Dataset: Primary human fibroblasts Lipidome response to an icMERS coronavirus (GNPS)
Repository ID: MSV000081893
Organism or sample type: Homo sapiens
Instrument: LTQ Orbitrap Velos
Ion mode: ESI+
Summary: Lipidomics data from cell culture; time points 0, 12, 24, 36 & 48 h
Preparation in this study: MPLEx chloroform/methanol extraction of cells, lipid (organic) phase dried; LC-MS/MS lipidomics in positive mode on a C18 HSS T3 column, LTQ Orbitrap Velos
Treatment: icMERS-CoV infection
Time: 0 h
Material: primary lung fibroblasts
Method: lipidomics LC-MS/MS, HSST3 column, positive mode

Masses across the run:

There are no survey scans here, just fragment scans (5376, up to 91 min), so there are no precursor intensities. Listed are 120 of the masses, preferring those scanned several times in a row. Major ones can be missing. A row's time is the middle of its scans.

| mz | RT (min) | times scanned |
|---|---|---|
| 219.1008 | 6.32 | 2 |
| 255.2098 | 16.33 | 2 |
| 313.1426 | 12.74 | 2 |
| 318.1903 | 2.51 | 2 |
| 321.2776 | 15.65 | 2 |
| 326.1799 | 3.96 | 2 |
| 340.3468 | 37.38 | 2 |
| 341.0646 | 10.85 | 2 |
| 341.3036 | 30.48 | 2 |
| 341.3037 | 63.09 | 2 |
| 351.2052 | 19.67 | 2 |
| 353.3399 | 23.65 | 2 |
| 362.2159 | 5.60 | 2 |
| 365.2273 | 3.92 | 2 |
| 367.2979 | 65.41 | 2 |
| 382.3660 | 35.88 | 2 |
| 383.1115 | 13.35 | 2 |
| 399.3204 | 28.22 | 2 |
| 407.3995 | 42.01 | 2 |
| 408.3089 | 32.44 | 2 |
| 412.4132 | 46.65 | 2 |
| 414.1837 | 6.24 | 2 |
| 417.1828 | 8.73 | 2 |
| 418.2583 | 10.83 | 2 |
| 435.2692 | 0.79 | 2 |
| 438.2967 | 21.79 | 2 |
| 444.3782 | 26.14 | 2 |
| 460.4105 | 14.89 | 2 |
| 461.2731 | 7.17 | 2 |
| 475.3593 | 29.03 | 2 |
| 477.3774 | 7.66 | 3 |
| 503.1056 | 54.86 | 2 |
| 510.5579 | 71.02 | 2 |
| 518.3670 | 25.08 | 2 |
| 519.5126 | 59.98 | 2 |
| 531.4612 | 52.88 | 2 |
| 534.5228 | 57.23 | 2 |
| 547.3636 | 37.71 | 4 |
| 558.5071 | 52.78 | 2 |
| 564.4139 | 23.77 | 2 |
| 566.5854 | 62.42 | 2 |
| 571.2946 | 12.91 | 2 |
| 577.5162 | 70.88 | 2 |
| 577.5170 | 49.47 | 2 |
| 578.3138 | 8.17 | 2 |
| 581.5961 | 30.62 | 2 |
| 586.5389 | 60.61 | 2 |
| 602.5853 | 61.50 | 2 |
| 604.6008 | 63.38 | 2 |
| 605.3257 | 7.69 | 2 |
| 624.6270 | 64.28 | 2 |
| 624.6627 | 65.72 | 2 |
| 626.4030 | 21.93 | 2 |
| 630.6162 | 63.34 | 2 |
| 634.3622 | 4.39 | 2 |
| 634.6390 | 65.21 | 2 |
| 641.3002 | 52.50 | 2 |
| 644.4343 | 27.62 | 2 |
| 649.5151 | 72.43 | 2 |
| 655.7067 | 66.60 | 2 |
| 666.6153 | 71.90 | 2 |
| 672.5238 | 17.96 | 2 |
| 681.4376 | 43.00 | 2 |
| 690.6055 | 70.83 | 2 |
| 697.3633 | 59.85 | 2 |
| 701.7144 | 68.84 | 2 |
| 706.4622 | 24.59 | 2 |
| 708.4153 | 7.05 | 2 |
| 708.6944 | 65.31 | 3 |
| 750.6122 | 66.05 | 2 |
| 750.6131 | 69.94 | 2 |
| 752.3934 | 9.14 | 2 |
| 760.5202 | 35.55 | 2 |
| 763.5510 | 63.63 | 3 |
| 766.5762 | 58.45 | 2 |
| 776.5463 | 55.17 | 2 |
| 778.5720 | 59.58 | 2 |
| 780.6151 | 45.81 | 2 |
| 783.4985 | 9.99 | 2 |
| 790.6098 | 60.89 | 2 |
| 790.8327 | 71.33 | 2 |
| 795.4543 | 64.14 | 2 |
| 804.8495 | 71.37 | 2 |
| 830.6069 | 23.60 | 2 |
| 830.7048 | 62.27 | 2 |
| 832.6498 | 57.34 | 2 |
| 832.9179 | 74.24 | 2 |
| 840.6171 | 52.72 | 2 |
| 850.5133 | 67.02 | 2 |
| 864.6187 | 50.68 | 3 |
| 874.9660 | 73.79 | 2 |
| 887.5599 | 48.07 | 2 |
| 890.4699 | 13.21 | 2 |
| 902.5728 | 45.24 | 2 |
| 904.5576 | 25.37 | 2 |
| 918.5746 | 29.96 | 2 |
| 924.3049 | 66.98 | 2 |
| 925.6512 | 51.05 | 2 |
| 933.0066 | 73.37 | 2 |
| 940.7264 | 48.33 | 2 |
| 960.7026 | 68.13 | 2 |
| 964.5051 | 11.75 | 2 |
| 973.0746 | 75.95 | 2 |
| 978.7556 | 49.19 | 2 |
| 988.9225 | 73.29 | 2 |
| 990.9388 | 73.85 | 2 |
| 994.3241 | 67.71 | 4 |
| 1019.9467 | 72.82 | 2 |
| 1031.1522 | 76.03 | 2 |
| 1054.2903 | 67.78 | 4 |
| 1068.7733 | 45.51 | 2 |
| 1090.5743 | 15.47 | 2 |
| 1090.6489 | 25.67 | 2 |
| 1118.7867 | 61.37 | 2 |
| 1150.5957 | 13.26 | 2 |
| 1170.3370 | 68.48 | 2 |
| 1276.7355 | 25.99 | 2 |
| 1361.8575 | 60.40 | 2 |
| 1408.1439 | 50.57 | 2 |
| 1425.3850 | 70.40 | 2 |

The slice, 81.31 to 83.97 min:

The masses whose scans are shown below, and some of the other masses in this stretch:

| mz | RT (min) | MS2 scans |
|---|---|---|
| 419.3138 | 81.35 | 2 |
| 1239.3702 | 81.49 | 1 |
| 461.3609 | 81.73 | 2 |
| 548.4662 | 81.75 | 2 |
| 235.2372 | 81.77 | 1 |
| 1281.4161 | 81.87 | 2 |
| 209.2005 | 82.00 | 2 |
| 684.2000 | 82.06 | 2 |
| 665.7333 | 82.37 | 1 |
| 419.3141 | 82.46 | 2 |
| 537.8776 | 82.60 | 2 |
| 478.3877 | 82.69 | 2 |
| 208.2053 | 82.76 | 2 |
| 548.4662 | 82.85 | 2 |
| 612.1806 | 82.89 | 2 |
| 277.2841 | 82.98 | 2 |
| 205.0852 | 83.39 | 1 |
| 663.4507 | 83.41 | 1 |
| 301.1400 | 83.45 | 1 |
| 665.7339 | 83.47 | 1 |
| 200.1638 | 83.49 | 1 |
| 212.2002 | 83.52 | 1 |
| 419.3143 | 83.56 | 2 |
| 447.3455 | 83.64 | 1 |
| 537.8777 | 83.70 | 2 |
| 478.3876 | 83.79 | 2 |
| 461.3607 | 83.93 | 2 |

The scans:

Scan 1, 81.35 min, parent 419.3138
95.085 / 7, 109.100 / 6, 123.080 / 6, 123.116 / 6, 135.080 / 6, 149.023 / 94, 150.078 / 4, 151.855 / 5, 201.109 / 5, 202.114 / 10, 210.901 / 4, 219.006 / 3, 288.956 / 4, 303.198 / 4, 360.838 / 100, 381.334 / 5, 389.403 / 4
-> C26H43O4+; most likely C26H42O4 as [M+H]+. No structure assigned.

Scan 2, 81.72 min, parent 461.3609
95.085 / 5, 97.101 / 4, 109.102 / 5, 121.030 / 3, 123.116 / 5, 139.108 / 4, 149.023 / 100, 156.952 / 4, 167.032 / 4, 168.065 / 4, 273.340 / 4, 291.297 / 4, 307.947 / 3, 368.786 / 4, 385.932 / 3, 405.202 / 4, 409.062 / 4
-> Best ion formula, uncertain: C29H49O4+. This scan alone may not settle the call. (p = 0.80).
Peaks:
95.085: C7H11+
97.101: C7H13+
109.102: C8H13+
123.116: C9H15+
149.023: C8H5O3+
Structure candidates for C29H48O4 [M+H]+, most likely first:
1-O-decyl 2-O-undecyl benzene-1,2-dicarboxylate, CCCCCCCCCCCOC(=O)c1ccccc1C(=O)OCCCCCCCCCC 14%
1-O-decyl 2-O-(9-methyldecyl) benzene-1,2-dicarboxylate, CCCCCCCCCCOC(=O)c1ccccc1C(=O)OCCCCCCCCC(C)C 5%
2-O-heptan-2-yl 1-O-tetradecyl benzene-1,2-dicarboxylate, CCCCCCCCCCCCCCOC(=O)c1ccccc1C(=O)OC(C)CCCCC 5%
1-O-hexadecyl 2-O-(3-methylbutyl) benzene-1,2-dicarboxylate, CCCCCCCCCCCCCCCCOC(=O)c1ccccc1C(=O)OCCC(C)C 4%
CCCCCCCCCCCCCOC(=O)c1ccccc1C(=O)OC(C)CCCC(C)C 3%
none of these 69%

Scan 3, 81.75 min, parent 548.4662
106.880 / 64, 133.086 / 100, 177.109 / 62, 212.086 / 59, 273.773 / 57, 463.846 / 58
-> Best ion formula, uncertain: C34H62NO4+. This scan alone may not settle the call.

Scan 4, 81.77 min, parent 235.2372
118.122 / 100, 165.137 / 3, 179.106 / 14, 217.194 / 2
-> Ion formula C12H31N2O2+; adduct and structure open. (p = 0.97).
Peaks:
118.122: C6H16NO+ loss of C6H15NO

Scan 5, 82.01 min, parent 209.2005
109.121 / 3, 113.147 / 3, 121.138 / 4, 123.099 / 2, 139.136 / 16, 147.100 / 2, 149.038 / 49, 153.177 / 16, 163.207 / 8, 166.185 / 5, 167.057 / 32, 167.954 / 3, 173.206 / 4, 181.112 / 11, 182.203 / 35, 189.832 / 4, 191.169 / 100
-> Ion formula C13H25N2+; adduct and structure open. This scan alone may not settle the call. Some main peaks are unassigned, so the spectrum may be mixed.

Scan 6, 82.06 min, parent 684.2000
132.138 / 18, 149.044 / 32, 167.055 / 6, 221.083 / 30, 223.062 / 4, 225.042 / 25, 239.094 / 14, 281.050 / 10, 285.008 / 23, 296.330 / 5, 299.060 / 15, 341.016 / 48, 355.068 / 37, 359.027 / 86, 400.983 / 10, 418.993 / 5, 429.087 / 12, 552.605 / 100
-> Likely siloxane background ion. (p = 0.95)

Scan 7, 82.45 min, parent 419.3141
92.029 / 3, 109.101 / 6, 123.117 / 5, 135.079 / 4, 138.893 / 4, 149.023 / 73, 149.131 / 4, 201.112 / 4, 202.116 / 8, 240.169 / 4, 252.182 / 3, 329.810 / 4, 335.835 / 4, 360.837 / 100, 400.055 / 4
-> C26H43O4+; most likely C26H42O4 as [M+H]+. No structure assigned.

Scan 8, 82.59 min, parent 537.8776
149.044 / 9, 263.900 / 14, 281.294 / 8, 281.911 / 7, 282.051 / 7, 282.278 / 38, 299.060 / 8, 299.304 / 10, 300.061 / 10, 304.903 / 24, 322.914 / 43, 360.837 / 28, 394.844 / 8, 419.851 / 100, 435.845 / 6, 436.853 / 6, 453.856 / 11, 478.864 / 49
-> Likely inorganic or metal-containing ion. (p = 0.80)

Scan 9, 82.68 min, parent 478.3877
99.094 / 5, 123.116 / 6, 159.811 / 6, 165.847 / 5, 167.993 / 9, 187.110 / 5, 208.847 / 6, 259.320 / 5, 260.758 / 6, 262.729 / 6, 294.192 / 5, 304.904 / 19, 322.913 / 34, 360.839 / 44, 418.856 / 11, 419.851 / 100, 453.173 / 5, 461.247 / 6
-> Best ion formula, uncertain: C29H52NO4+. This scan alone may not settle the call. Some main peaks are unassigned, so the spectrum may be mixed.

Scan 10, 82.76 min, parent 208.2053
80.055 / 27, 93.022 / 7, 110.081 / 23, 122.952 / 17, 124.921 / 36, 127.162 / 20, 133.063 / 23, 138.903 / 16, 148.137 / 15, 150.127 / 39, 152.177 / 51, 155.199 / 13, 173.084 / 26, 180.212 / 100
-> Best ion formula, uncertain: C14H26N+. Some main peaks are unassigned, so the spectrum may be mixed.

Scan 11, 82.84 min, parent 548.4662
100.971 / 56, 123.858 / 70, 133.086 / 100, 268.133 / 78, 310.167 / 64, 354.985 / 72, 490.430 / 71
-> Best ion formula, uncertain: C34H62NO4+. This scan alone may not settle the call.

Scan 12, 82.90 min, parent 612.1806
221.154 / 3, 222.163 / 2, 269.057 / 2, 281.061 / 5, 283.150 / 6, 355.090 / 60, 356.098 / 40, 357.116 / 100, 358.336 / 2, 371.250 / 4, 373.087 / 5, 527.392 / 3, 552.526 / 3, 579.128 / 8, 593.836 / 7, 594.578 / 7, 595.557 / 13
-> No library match. Tentative formulas, best first: C29H30N3O12+ 0.11.

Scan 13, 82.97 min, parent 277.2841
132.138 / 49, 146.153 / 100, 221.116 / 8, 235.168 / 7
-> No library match. No confident formula. Small ions: 146.153 C8H20NO+, 132.138 C7H18NO+.

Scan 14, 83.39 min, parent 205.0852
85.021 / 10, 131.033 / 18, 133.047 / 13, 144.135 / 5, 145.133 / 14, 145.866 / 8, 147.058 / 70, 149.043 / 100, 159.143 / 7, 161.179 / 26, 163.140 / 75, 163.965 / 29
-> Ion formula C12H13O3+; adduct and structure open. This scan alone may not settle the call. Some main peaks are unassigned, so the spectrum may be mixed.

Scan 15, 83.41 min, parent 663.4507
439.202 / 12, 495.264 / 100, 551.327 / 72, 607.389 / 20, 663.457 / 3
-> [M+H]+ of C42H63O4P; probably Tris(2,4-di-tert-butylphenyl)phosphate, CC(C)(C)c1ccc(OP(=O)(Oc2ccc(C(C)(C)C)cc2C(C)(C)C)Oc2ccc(C(C)(C)C)cc2C(C)(C)C)c(C(C)(C)C)c1 or a near isomer. (p = 0.75).
Peaks:
439.202: C26H32O4P+
495.264: C30H40O4P+ loss of C12H24
551.327: C34H48O4P+ loss of C8H16
607.389: C38H56O4P+ loss of C4H8
663.457: C42H64O4P+ (precursor)
Structure candidates for C42H63O4P [M+H]+, most likely first:
Tris(2,4-di-tert-butylphenyl)phosphate, CC(C)(C)c1ccc(OP(=O)(Oc2ccc(C(C)(C)C)cc2C(C)(C)C)Oc2ccc(C(C)(C)C)cc2C(C)(C)C)c(C(C)(C)C)c1 49%
tris(3,5-ditert-butylphenyl) phosphate, CC(C)(C)c1cc(OP(=O)(Oc2cc(C(C)(C)C)cc(C(C)(C)C)c2)Oc2cc(C(C)(C)C)cc(C(C)(C)C)c2)cc(C(C)(C)C)c1 4%
none of these 47%

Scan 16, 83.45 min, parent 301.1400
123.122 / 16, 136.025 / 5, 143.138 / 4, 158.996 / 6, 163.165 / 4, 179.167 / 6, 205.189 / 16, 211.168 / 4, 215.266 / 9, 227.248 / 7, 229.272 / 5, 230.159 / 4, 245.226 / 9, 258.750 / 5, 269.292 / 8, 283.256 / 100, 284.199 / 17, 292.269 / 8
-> Ion formula C16H22NaO4+; adduct and structure open. This ion alone may not settle the call.

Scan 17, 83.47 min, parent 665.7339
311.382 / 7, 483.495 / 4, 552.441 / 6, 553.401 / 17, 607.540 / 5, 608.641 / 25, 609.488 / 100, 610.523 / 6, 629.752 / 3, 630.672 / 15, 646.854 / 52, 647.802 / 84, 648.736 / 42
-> Likely inorganic or metal-containing ion. (p = 0.65)

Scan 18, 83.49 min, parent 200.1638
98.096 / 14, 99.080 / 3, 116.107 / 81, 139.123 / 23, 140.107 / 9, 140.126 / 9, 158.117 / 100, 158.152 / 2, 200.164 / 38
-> C11H22NO2+; most likely C11H21NO2 as [M+H]+. No structure assigned. (p = 0.74).
Peaks:
98.096: C6H12N+ loss of C5H10O2
116.107: C6H14NO+ loss of C5H8O
140.107: C8H14NO+ loss of C3H8O
158.117: C8H16NO2+ loss of C3H6
200.164: C11H22NO2+ (precursor)

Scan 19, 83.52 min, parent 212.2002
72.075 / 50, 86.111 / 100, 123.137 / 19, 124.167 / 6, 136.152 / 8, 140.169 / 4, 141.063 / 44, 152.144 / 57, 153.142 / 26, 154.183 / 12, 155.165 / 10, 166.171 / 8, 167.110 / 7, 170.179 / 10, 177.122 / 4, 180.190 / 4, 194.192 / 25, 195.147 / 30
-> C13H26NO+; most likely C13H25NO as [M+H]+. No structure assigned. Some main peaks are unassigned, so the spectrum may be mixed.

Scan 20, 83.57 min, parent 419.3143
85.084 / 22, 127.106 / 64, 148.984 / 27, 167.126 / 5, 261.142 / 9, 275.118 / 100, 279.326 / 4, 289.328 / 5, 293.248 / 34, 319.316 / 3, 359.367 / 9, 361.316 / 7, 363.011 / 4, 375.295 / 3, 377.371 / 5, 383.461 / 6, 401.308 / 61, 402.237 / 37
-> Best ion formula, uncertain: C26H43O4+. Some main peaks are unassigned, so the spectrum may be mixed.

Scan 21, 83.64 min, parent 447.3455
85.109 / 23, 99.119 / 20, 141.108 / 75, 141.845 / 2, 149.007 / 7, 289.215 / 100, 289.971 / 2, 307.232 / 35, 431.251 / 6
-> Best ion formula, uncertain: C28H47O4+. Some main peaks are unassigned, so the spectrum may be mixed.

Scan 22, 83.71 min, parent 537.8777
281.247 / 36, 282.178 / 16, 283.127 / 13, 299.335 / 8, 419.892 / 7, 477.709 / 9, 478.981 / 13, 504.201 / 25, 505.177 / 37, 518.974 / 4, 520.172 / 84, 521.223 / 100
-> Likely inorganic or metal-containing ion. This scan alone may not settle the call. (p = 0.78)

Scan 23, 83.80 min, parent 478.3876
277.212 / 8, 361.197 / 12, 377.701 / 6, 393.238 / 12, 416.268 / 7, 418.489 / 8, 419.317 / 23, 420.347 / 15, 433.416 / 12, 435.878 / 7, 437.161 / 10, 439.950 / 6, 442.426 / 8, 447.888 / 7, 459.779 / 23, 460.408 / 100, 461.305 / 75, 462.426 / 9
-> Best ion formula, uncertain: C29H52NO4+. Some main peaks are unassigned, so the spectrum may be mixed.

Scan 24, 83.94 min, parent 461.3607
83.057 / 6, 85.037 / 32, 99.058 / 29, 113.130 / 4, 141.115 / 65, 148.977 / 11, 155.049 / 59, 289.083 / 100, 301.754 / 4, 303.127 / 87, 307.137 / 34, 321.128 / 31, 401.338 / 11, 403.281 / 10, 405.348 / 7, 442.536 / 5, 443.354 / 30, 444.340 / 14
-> Ion formula C29H49O4+; adduct and structure open. This scan alone may not settle the call. Some main peaks are unassigned, so the spectrum may be mixed.

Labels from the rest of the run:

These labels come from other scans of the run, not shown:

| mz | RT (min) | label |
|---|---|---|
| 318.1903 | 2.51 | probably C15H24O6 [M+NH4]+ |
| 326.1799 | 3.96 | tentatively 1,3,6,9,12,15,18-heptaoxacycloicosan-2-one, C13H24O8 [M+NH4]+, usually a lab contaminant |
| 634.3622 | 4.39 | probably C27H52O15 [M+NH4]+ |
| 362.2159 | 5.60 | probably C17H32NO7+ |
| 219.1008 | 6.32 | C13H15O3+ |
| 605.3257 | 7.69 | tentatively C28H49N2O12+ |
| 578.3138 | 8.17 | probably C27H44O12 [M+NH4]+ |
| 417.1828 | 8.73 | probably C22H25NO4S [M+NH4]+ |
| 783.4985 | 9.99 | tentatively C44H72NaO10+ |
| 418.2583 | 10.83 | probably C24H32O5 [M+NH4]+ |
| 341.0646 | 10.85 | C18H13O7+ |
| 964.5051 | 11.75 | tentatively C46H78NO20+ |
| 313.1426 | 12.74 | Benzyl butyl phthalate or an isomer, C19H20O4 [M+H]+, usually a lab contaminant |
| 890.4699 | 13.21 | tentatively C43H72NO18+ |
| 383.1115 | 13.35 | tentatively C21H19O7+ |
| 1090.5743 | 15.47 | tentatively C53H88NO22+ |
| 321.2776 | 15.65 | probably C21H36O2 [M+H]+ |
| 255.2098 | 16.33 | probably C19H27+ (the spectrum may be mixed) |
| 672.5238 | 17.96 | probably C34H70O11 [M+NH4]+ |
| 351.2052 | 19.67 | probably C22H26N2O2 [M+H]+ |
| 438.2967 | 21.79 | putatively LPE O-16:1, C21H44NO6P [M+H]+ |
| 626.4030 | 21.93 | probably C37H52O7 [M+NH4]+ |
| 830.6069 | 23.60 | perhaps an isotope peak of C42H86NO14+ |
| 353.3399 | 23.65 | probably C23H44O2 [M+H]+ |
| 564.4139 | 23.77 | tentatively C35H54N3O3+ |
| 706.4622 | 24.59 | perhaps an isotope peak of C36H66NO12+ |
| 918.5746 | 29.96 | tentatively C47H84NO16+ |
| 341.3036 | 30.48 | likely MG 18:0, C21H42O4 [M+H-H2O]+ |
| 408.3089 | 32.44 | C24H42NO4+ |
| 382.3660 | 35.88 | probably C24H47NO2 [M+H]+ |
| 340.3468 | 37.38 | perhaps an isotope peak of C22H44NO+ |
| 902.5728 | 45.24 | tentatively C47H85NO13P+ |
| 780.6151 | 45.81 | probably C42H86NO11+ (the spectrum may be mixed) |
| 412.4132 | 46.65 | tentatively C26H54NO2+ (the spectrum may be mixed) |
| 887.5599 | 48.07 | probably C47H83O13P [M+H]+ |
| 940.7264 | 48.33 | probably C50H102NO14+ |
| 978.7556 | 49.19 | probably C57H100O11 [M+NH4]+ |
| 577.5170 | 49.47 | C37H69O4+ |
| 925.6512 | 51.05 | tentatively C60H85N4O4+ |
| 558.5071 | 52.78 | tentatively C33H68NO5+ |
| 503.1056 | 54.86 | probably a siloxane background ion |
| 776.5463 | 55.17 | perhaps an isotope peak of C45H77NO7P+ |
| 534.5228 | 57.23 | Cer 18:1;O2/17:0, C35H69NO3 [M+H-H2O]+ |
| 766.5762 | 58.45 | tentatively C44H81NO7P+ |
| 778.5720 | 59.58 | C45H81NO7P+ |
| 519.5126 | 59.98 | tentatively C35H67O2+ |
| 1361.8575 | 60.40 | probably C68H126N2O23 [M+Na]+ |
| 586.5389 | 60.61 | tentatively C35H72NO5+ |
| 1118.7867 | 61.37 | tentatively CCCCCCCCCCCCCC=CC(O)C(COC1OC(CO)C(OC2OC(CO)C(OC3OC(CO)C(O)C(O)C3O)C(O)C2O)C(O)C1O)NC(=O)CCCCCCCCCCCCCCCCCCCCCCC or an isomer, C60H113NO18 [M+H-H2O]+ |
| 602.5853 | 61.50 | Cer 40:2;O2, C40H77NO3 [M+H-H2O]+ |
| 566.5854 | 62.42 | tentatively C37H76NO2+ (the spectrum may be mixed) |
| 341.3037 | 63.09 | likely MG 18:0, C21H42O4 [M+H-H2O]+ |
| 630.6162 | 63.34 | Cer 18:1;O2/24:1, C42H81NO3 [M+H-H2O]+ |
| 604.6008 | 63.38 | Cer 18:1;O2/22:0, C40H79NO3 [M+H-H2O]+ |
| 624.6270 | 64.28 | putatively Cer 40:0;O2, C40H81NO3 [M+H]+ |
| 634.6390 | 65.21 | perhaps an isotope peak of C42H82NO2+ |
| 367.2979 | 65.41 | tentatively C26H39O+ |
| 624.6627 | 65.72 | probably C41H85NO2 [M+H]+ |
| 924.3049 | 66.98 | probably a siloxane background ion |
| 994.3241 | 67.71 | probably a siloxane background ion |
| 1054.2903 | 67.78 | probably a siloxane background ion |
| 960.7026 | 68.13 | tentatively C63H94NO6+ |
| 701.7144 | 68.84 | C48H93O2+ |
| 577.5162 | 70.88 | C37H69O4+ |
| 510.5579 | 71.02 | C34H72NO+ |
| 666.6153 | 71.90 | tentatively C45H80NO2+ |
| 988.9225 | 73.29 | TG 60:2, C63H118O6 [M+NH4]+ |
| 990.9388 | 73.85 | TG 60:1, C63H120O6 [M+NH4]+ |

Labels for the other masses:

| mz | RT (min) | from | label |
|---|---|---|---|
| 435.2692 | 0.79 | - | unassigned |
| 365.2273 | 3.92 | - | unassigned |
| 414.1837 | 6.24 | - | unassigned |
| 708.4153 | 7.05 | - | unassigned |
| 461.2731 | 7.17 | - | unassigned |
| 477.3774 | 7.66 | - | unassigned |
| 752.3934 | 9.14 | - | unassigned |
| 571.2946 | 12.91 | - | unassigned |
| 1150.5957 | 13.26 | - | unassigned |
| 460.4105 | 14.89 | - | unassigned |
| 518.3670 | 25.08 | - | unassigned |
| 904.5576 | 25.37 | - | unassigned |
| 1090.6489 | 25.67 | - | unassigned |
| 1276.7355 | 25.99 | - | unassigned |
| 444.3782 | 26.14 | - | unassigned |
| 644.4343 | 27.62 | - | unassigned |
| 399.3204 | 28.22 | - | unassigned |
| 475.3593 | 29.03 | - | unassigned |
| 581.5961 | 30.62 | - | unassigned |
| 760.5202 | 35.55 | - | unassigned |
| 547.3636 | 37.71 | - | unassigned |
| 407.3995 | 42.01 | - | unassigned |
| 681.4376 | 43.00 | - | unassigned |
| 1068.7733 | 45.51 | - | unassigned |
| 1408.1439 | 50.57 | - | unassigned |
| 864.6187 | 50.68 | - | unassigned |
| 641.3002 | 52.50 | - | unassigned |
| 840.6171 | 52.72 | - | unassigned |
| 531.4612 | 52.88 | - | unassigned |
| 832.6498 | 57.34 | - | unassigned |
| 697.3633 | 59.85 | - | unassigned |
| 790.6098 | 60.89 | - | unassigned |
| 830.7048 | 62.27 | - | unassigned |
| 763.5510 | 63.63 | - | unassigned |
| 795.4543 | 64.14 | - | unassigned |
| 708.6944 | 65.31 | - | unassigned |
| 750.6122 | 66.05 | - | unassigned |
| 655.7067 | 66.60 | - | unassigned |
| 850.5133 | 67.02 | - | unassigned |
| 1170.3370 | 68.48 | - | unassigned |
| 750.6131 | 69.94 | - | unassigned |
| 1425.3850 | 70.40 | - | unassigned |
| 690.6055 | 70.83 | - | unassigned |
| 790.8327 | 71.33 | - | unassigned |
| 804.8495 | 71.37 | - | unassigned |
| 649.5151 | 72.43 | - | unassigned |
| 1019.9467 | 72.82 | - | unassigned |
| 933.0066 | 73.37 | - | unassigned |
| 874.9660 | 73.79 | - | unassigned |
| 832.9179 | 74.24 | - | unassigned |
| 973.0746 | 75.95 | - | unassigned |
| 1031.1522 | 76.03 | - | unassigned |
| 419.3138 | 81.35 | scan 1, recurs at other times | probably C26H42O4 [M+H]+ (perhaps background, or a peak's tail) |
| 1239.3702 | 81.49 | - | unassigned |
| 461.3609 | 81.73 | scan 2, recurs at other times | tentatively C29H49O4+ (perhaps background, or a peak's tail) |
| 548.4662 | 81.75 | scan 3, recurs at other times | tentatively C34H62NO4+ (perhaps background, or a peak's tail) |
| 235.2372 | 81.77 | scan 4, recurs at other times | C12H31N2O2+ (perhaps background, or a peak's tail) |
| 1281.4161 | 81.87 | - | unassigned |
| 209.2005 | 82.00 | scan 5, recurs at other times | probably C13H25N2+ (the spectrum may be mixed) (perhaps background, or a peak's tail) |
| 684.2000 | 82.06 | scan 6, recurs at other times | probably a siloxane background ion (perhaps background, or a peak's tail) |
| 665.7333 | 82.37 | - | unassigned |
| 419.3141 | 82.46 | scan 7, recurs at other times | probably C26H42O4 [M+H]+ (perhaps background, or a peak's tail) |
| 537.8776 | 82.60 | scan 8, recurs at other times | probably an inorganic or metal-containing ion (perhaps background, or a peak's tail) |
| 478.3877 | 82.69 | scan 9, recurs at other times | tentatively C29H52NO4+ (the spectrum may be mixed) (perhaps background, or a peak's tail) |
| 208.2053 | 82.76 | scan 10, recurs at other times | tentatively C14H26N+ (the spectrum may be mixed) (perhaps background, or a peak's tail) |
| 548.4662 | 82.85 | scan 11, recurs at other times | tentatively C34H62NO4+ (perhaps background, or a peak's tail) |
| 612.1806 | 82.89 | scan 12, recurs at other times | unassigned (perhaps background, or a peak's tail) |
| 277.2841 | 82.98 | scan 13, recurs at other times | unassigned (perhaps background, or a peak's tail) |
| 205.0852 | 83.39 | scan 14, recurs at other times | probably C12H13O3+ (the spectrum may be mixed) (perhaps background, or a peak's tail) |
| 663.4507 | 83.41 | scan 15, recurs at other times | likely Tris(2,4-di-tert-butylphenyl)phosphate or an isomer, C42H63O4P [M+H]+, usually a lab contaminant (perhaps background, or a peak's tail) |
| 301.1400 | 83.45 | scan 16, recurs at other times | probably C16H22NaO4+ (perhaps background, or a peak's tail) |
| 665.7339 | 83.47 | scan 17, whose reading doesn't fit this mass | unassigned |
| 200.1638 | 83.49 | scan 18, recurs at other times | probably C11H21NO2 [M+H]+ (perhaps background, or a peak's tail) |
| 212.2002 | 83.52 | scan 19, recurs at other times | probably C13H25NO [M+H]+ (the spectrum may be mixed) (perhaps background, or a peak's tail) |
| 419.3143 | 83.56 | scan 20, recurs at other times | tentatively C26H43O4+ (the spectrum may be mixed) (perhaps background, or a peak's tail) |
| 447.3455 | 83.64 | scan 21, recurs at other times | tentatively C28H47O4+ (the spectrum may be mixed) (perhaps background, or a peak's tail) |
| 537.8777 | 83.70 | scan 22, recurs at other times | probably an inorganic or metal-containing ion (perhaps background, or a peak's tail) |
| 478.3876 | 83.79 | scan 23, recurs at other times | tentatively C29H52NO4+ (the spectrum may be mixed) (perhaps background, or a peak's tail) |
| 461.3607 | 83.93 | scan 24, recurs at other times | probably C29H49O4+ (the spectrum may be mixed) (perhaps background, or a peak's tail) |